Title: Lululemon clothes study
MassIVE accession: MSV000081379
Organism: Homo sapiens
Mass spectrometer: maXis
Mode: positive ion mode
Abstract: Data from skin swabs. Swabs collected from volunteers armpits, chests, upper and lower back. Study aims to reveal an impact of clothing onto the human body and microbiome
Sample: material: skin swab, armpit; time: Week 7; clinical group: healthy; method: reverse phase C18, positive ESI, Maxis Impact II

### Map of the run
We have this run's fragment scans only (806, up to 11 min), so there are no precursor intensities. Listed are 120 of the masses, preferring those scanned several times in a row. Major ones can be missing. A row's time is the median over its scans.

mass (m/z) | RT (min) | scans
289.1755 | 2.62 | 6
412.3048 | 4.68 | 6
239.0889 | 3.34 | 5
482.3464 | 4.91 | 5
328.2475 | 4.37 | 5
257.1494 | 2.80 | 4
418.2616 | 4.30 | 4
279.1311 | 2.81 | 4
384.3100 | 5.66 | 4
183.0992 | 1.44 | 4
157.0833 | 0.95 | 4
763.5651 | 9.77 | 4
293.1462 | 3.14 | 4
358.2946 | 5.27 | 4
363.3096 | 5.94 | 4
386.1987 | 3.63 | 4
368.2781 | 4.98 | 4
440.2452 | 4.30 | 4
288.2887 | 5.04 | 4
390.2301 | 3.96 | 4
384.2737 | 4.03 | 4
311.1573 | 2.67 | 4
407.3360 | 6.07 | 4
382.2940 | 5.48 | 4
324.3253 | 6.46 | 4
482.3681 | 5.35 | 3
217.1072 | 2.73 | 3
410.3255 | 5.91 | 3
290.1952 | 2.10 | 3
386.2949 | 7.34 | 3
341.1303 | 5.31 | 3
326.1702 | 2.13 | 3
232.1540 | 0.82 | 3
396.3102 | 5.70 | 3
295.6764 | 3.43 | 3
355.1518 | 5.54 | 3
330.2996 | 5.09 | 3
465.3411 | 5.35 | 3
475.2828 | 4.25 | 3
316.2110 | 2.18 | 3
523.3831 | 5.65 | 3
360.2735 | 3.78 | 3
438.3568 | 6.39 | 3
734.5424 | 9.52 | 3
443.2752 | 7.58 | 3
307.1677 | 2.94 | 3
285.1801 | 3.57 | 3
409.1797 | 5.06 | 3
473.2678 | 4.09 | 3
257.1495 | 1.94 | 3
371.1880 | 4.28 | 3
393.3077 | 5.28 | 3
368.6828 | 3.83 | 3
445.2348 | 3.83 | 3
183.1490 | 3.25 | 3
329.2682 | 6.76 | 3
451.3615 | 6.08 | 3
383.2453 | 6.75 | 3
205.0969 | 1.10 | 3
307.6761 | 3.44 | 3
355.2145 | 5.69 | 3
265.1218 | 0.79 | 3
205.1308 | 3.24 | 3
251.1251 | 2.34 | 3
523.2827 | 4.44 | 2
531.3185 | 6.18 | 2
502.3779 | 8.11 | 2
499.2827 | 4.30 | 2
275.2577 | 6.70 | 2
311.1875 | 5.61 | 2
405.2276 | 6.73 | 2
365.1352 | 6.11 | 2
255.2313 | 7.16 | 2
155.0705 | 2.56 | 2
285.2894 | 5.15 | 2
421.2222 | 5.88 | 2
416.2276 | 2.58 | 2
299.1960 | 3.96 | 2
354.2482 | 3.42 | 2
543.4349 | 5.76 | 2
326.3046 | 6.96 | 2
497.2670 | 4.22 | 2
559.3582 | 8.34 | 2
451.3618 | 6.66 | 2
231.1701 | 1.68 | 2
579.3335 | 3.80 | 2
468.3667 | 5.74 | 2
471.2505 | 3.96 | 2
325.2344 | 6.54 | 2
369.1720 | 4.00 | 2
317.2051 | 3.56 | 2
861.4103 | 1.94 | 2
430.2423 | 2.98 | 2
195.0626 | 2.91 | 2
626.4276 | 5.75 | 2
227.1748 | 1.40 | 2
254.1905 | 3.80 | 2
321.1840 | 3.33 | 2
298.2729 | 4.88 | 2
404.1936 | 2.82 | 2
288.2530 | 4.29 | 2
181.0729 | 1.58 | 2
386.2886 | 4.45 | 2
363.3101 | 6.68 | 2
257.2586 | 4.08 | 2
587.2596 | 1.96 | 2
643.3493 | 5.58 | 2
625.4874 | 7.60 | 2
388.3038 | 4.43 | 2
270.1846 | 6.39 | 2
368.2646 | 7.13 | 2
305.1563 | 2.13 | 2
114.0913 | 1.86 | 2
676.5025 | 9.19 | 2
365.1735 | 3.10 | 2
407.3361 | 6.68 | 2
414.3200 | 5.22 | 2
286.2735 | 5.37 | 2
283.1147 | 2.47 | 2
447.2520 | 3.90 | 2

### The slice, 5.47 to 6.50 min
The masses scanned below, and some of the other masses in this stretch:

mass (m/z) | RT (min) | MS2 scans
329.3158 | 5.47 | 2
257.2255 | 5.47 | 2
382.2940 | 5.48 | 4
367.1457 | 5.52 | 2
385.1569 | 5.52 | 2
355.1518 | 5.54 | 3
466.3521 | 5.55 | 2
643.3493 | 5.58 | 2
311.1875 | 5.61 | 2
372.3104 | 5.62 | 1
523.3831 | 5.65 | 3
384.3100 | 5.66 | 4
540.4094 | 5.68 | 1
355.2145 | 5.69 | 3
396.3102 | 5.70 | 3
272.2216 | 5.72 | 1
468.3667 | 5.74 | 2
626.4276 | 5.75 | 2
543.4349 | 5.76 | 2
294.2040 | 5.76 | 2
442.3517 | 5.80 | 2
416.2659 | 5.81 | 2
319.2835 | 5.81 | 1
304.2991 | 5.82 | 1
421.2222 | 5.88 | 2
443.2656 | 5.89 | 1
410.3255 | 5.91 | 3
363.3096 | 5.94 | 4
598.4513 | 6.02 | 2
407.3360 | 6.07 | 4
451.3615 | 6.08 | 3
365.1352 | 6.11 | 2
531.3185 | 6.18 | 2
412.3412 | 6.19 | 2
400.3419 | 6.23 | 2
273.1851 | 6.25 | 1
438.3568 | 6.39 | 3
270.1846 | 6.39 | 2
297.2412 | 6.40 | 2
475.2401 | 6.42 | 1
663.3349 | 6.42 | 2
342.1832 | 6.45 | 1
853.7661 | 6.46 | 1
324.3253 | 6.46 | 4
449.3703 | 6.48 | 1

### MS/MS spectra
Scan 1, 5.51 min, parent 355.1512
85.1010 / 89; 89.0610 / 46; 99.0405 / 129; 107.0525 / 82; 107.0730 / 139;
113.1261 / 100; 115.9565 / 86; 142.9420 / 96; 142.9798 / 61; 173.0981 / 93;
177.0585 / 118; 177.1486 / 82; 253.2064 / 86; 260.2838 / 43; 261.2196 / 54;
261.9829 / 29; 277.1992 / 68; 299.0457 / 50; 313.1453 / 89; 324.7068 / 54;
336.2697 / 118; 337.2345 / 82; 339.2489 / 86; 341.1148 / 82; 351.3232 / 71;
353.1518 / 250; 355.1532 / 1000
Fragments with one fitting formula: 89.0610 C4H9O2+, 85.1010 C6H13+. No confident formula. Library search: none.

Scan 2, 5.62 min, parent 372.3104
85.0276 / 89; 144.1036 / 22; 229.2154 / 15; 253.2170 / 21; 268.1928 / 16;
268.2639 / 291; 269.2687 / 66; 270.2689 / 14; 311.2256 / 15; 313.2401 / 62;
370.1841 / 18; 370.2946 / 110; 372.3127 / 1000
Composition C21H42NO4+; not identified further. (p = 0.98). Class: Fatty Acyls.
Assigned peaks: 372.3127 C21H42NO4+ precursor; 313.2401 C18H33O4+ loss of C3H9N; 268.2639 C17H34NO+; 253.2170 C16H29O2+; 229.2154 C14H29O2+; 144.1036 C7H14NO2+; 85.0276 C4H5O2+

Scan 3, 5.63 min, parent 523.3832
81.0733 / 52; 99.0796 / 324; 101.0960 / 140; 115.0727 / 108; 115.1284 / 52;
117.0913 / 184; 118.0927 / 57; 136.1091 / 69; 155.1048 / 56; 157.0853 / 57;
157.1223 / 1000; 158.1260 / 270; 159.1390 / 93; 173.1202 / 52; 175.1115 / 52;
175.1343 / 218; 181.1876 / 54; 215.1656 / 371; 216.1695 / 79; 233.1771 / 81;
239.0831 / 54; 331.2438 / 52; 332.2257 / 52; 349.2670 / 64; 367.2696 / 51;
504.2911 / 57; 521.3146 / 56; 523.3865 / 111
Likely formula C27H54O9 ([M+H]+, ion C27H55O9+). (p = 0.92). Class: Organooxygen compounds.
Ranked candidates for C27H54O9 [M+H]+: C=CCOCC(C)OCC(C)OCC(C)OCC(C)OCC(C)OCC(C)OCC(C)OCC(C)O (in silico) (14%); C=CCOC(C)COC(C)COC(C)COC(C)COC(C)COC(C)COC(C)COC(C)CO (in silico) (4%); not listed (82%)
Assigned peaks: 523.3865 C27H55O9+ precursor; 367.2696 C18H39O7+; 233.1771 C12H25O4+; 215.1656 C12H23O3+; 175.1343 C9H19O3+; 175.1115 C12H15O+; 159.1390 C9H19O2+; 157.1223 C9H17O2+; 157.0853 C8H13O3+; 117.0913 C6H13O2+; 101.0960 C6H13O+; 99.0796 C6H11O+

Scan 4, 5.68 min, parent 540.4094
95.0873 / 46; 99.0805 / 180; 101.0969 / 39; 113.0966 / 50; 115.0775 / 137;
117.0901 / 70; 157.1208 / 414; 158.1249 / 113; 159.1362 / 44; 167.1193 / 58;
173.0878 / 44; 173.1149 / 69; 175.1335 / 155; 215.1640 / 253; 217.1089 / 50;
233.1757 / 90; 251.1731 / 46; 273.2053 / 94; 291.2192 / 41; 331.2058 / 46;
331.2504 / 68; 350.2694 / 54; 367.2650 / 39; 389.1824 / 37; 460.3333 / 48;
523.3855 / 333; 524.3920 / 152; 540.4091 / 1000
Appears at about the same time as scan 3, and together they fit one molecule, C27H54O9, as [M+H]+ there and [M+NH4]+ here. The ion is then C27H58NO9+.
Ranked candidates for C27H54O9 [M+NH4]+: C=CCOCC(C)OCC(C)OCC(C)OCC(C)OCC(C)OCC(C)OCC(C)OCC(C)O (in silico) (14%); CCC(C)(C)C(=O)OCCCOCCCOCCCOCCCOCCCOCCCOCCCO (8%); C=CCOC(C)COC(C)COC(C)COC(C)COC(C)COC(C)COC(C)COC(C)CO (in silico) (6%); not listed (72%)
Assigned peaks: 540.4091 C27H58NO9+ precursor; 523.3855 C27H55O9+ loss of NH3; 367.2650 C18H39O7+; 273.2053 C15H29O4+; 233.1757 C12H25O4+; 217.1089 C10H17O5+; 215.1640 C12H23O3+; 175.1335 C9H19O3+; 159.1362 C9H19O2+; 157.1208 C9H17O2+; 117.0901 C6H13O2+; 113.0966 C7H13O+; 101.0969 C6H13O+; 99.0805 C6H11O+; 95.0873 C7H11+

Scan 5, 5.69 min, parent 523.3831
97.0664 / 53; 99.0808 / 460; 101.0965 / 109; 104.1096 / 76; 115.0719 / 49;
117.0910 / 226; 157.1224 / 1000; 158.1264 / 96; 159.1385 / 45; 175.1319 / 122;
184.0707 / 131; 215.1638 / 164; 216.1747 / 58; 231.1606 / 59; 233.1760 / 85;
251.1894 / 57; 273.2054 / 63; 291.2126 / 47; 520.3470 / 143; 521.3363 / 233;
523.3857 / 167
Likely formula C27H54O9 ([M+H]+, ion C27H55O9+). (p = 0.92). Class: Organooxygen compounds.
Ranked candidates for C27H54O9 [M+H]+: C=CCOCC(C)OCC(C)OCC(C)OCC(C)OCC(C)OCC(C)OCC(C)OCC(C)O (in silico) (14%); C=CCOC(C)COC(C)COC(C)COC(C)COC(C)COC(C)COC(C)COC(C)CO (in silico) (4%); not listed (82%)
Assigned peaks: 523.3857 C27H55O9+ precursor; 273.2054 C15H29O4+; 233.1760 C12H25O4+; 231.1606 C12H23O4+; 215.1638 C12H23O3+; 175.1319 C9H19O3+; 159.1385 C9H19O2+; 157.1224 C9H17O2+; 117.0910 C6H13O2+; 101.0965 C6H13O+; 99.0808 C6H11O+; 97.0664 C6H9O+

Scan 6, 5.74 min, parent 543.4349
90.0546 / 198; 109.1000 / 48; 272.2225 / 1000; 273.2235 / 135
Composition C30H59N2O6+; not identified further. (p = 0.99). Class: Carboxylic acids and derivatives.
Assigned peaks: 272.2225 C15H30NO3+; 109.1000 C8H13+; 90.0546 C3H8NO2+

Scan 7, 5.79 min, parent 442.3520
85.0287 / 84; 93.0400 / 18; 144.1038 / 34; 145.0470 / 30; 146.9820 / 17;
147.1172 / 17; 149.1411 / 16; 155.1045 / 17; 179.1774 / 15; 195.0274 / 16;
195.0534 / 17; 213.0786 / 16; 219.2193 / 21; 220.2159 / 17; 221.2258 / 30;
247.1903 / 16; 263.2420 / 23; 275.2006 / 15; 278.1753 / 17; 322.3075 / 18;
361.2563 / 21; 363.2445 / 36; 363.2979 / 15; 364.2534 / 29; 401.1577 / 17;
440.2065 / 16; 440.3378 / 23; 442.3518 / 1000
CAR 18:1;O, C25H47NO5, [M+H]+; acylcarnitine by its class-specific fragments.
Assigned peaks: 442.3518 C25H48NO5+ precursor; 322.3075 C21H40NO+; 247.1903 C13H27O4+; 221.2258 C16H29+; 147.1172 C11H15+; 144.1038 C7H14NO2+; 85.0287 C4H5O2+

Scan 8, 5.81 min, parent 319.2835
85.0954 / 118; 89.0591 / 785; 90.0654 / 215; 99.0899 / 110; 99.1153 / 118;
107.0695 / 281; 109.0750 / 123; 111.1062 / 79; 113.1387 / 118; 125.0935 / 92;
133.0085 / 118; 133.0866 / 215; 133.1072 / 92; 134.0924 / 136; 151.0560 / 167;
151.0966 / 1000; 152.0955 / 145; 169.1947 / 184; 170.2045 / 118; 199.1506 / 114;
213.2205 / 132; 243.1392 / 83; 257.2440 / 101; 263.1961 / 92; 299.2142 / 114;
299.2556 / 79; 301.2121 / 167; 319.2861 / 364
Likely formula C18H38O4 ([M+H]+, ion C18H39O4+). (p = 0.98). Class: Organooxygen compounds.
Ranked candidates for C18H38O4 [M+H]+: Triethylene Glycol Monododecyl Ether, CCCCCCCCCCCCOCCOCCOCCO (21%); not listed (79%)
Assigned peaks: 319.2861 C18H39O4+ precursor; 213.2205 C14H29O+; 169.1947 C12H25+; 151.0966 C6H15O4+; 107.0695 C4H11O3+; 99.1153 C7H15+

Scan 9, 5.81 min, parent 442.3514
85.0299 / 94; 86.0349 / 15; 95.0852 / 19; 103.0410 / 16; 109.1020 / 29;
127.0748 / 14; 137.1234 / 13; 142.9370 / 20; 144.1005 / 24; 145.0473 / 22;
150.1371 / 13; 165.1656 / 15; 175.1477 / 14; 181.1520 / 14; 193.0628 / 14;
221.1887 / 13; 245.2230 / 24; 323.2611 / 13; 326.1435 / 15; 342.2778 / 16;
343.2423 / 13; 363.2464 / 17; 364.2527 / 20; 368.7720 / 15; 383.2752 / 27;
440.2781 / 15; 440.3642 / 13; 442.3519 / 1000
Level 3: CAR 18:1;O | C25H47NO5 | [M+H]+.
Assigned peaks: 442.3519 C25H48NO5+ precursor; 383.2752 C22H39O5+ loss of C3H9N; 342.2778 C23H36NO+; 221.1887 C15H25O+; 175.1477 C13H19+; 165.1656 C12H21+; 144.1005 C7H14NO2+; 127.0748 C7H11O2+; 109.1020 C8H13+; 95.0852 C7H11+; 85.0299 C4H5O2+

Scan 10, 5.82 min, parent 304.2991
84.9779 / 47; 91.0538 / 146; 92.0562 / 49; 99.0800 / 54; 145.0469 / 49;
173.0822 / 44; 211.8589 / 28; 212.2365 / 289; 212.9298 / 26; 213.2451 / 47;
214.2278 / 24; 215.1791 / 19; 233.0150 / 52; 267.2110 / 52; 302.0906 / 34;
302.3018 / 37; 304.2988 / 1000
Composition C21H38N+; not identified further. (p = 0.99). Class: Benzene and substituted derivatives.
Assigned peaks: 304.2988 C21H38N+ precursor; 212.2365 C14H30N+ loss of C7H8; 91.0538 C7H7+

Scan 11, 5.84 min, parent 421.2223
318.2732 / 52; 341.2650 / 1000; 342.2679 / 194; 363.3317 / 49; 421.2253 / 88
Likely formula C18H38O7S ([M+Na]+, ion C18H38NaO7S+). (p = 0.94). Class: Organic sulfuric acids and derivatives.
Ranked candidates for C18H38O7S [M+Na]+: 2-[2-(2-dodecoxyethoxy)ethoxy]ethyl hydrogen sulfate, CCCCCCCCCCCCOCCOCCOCCOS(=O)(=O)O (46%); not listed (54%)
Assigned peaks: 421.2253 C18H38NaO7S+ precursor; 341.2650 C18H38NaO4+ loss of SO3

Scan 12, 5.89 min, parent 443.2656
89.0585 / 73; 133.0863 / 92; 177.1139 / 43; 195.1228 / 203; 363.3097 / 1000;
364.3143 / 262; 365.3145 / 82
Likely CCCCCCCCCCCCOCCOCCOCCOCCOS(=O)(=O)O or a close isomer (C20H42O8S, [M+H]+). (p = 0.73). Class: Organic sulfuric acids and derivatives.
Assigned peaks: 363.3097 C20H43O5+ loss of SO3; 195.1228 C8H19O5+; 177.1139 C8H17O4+; 133.0863 C6H13O3+; 89.0585 C4H9O2+

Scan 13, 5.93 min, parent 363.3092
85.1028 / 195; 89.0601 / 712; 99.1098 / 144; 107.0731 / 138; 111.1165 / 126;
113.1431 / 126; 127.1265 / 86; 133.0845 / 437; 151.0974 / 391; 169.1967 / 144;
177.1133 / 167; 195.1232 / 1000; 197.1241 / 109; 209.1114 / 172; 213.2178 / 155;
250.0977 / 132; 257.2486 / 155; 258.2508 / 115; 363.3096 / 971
Formula C20H42O5, ion [M+H]+. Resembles 3,6,9,12-Tetraoxatetracosan-1-ol (CCCCCCCCCCCCOCCOCCOCCOCCO) but not peak for peak; possibly an isomer. Chain, branch and double-bond positions are not determined.
Assigned peaks: 363.3096 C20H43O5+ precursor; 257.2486 C16H33O2+; 195.1232 C8H19O5+; 169.1967 C12H25+; 151.0974 C6H15O4+

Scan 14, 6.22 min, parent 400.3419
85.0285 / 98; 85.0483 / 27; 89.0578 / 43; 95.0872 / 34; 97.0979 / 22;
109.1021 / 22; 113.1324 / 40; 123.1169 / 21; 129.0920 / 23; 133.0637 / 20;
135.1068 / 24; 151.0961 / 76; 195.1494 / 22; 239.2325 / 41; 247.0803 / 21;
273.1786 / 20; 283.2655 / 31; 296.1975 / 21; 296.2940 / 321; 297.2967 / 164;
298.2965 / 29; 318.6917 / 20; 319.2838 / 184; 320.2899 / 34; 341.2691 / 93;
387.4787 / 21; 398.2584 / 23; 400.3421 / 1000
Composition C23H46NO4+; not identified further. (p = 0.97). Class: Fatty Acyls.
Assigned peaks: 400.3421 C23H46NO4+ precursor; 341.2691 C20H37O4+ loss of C3H9N; 319.2838 C18H39O4+ loss of C5H7N; 296.2940 C19H38NO+; 283.2655 C18H35O2+; 151.0961 C6H15O4+; 133.0637 C9H9O+; 129.0920 C7H13O2+; 123.1169 C9H15+; 113.1324 C8H17+; 109.1021 C8H13+; 95.0872 C7H11+; 85.0285 C4H5O2+

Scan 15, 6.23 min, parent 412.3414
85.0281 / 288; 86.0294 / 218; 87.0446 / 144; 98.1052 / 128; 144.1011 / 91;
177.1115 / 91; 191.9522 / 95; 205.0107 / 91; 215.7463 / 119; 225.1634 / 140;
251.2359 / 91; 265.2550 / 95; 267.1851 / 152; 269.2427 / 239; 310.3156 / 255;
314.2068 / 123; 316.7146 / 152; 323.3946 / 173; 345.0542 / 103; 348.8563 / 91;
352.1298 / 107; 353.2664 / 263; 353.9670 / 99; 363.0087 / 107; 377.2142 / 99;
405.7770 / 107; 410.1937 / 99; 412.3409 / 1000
[M+H]+ of CAR 17:1, C24H45NO4 (rule-based lipid annotation). Double-bond position and branching are not determined.
Assigned peaks: 412.3409 C24H46NO4+ precursor; 353.2664 C21H37O4+ loss of C3H9N; 265.2550 C18H33O+; 251.2359 C17H31O+; 225.1634 C17H21+; 144.1011 C7H14NO2+; 87.0446 C4H7O2+; 85.0281 C4H5O2+

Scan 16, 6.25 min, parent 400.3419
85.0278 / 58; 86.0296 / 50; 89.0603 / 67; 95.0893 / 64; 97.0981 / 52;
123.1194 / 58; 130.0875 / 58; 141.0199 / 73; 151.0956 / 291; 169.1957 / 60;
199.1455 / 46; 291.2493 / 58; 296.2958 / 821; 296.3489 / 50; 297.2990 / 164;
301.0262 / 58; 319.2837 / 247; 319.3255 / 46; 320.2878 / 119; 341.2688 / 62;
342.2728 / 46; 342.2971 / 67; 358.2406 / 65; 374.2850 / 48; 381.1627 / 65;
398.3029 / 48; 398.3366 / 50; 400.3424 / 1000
Composition C23H46NO4+; not identified further. (p = 0.97). Class: Fatty Acyls.
Assigned peaks: 400.3424 C23H46NO4+ precursor; 342.2971 C20H40NO3+ loss of C3H6O; 341.2688 C20H37O4+ loss of C3H9N; 319.2837 C18H39O4+ loss of C5H7N; 296.2958 C19H38NO+; 169.1957 C12H25+; 151.0956 C6H15O4+; 130.0875 C6H12NO2+; 85.0278 C4H5O2+

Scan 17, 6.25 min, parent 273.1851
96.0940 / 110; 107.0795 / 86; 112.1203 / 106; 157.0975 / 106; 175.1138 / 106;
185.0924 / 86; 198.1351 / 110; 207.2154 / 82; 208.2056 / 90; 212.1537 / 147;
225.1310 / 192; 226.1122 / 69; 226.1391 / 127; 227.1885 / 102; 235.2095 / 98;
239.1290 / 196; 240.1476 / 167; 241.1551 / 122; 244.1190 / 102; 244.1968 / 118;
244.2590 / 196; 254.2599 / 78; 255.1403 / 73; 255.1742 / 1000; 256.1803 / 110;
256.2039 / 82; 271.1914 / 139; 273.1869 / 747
[M+H]+ of C18H24O2; best candidate, uncertain: Galaxolidone, CC1COC(=O)c2cc3c(cc21)C(C)(C)C(C)C3(C)C.

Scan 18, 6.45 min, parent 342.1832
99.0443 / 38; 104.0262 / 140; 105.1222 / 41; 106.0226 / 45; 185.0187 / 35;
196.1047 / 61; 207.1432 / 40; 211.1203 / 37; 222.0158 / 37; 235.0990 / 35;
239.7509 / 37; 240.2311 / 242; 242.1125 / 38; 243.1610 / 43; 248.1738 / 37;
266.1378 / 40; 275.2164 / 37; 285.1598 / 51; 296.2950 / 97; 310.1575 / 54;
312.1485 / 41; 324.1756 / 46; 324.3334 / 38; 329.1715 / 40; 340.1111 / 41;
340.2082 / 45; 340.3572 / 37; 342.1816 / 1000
Precursor loses H2O to 324.1756, CH4O to 310.1575. No confident formula. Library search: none.

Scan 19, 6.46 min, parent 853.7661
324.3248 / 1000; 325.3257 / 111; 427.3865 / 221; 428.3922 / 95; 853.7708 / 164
Ion formula probably C50H101N4O6+. (p = 0.81).
Assigned peaks: 853.7708 C50H101N4O6+ precursor; 427.3865 C25H51N2O3+; 324.3248 C21H42NO+

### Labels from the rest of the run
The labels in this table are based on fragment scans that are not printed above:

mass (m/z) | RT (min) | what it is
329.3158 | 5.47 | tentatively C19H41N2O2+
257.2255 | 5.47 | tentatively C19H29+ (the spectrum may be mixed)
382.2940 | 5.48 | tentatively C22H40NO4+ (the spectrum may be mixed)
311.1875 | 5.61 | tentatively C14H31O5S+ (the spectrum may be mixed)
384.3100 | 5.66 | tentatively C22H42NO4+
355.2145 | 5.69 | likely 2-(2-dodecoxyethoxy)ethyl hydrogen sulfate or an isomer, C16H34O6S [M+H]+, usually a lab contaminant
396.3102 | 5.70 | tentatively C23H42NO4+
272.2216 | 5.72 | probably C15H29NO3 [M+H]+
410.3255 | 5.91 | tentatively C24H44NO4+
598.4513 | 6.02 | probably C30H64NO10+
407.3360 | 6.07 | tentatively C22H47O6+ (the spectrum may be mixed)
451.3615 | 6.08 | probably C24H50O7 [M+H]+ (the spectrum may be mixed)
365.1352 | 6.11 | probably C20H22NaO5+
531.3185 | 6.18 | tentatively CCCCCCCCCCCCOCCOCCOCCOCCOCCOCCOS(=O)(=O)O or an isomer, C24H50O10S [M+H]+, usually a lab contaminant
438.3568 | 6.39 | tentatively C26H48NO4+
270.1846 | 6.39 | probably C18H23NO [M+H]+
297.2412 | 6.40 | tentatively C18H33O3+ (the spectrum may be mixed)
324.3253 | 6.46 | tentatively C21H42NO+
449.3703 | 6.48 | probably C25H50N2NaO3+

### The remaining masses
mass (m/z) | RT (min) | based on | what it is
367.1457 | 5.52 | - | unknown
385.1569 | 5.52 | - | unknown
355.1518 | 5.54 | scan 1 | unknown
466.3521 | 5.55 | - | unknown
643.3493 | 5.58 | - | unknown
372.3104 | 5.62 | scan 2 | C21H42NO4+
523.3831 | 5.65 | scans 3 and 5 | probably C27H54O9 [M+H]+
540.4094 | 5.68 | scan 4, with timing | probably [M+NH4]+ of the molecule that gives 523.3831 (C27H54O9)
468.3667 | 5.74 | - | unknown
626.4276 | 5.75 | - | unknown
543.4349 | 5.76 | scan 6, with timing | probably [2M+H]+ of the molecule that gives 272.2216 (C15H29NO3)
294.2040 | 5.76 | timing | probably [M+Na]+ of the molecule that gives 272.2216 (C15H29NO3)
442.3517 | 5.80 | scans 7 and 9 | CAR 18:1;O, C25H47NO5 [M+H]+
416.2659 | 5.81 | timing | probably [M+NH4]+ of the molecule that gives 421.2222 (C18H38O7S)
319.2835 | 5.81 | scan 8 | probably C18H38O4 [M+H]+
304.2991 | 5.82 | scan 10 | C21H38N+
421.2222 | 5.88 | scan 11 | probably C18H38O7S [M+Na]+
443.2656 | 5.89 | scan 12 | likely CCCCCCCCCCCCOCCOCCOCCOCCOS(=O)(=O)O or an isomer, C20H42O8S [M+H]+, usually a lab contaminant
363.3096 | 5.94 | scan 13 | tentatively 3,6,9,12-Tetraoxatetracosan-1-ol or an isomer, C20H42O5 [M+H]+, usually a lab contaminant
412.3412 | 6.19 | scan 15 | CAR 17:1, C24H45NO4 [M+H]+
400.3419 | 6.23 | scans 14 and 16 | C23H46NO4+
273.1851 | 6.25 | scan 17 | tentatively Galaxolidone, C18H24O2 [M+H]+, usually a lab contaminant
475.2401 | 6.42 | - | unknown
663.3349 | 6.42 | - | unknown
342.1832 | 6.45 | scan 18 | unknown
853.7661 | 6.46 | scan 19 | tentatively C50H101N4O6+

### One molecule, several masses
- At 5.65 min, 2 masses probably come from one molecule, C27H54O9: 523.3831 [M+H]+ and 540.4094 [M+NH4]+.
- At 5.72 min, 3 masses probably come from one molecule, C15H29NO3: 272.2216 [M+H]+, 294.2040 [M+Na]+ and 543.4349 [2M+H]+.
- At 5.88 min, 2 masses probably come from one molecule, C18H38O7S: 421.2222 [M+Na]+ and 416.2659 [M+NH4]+.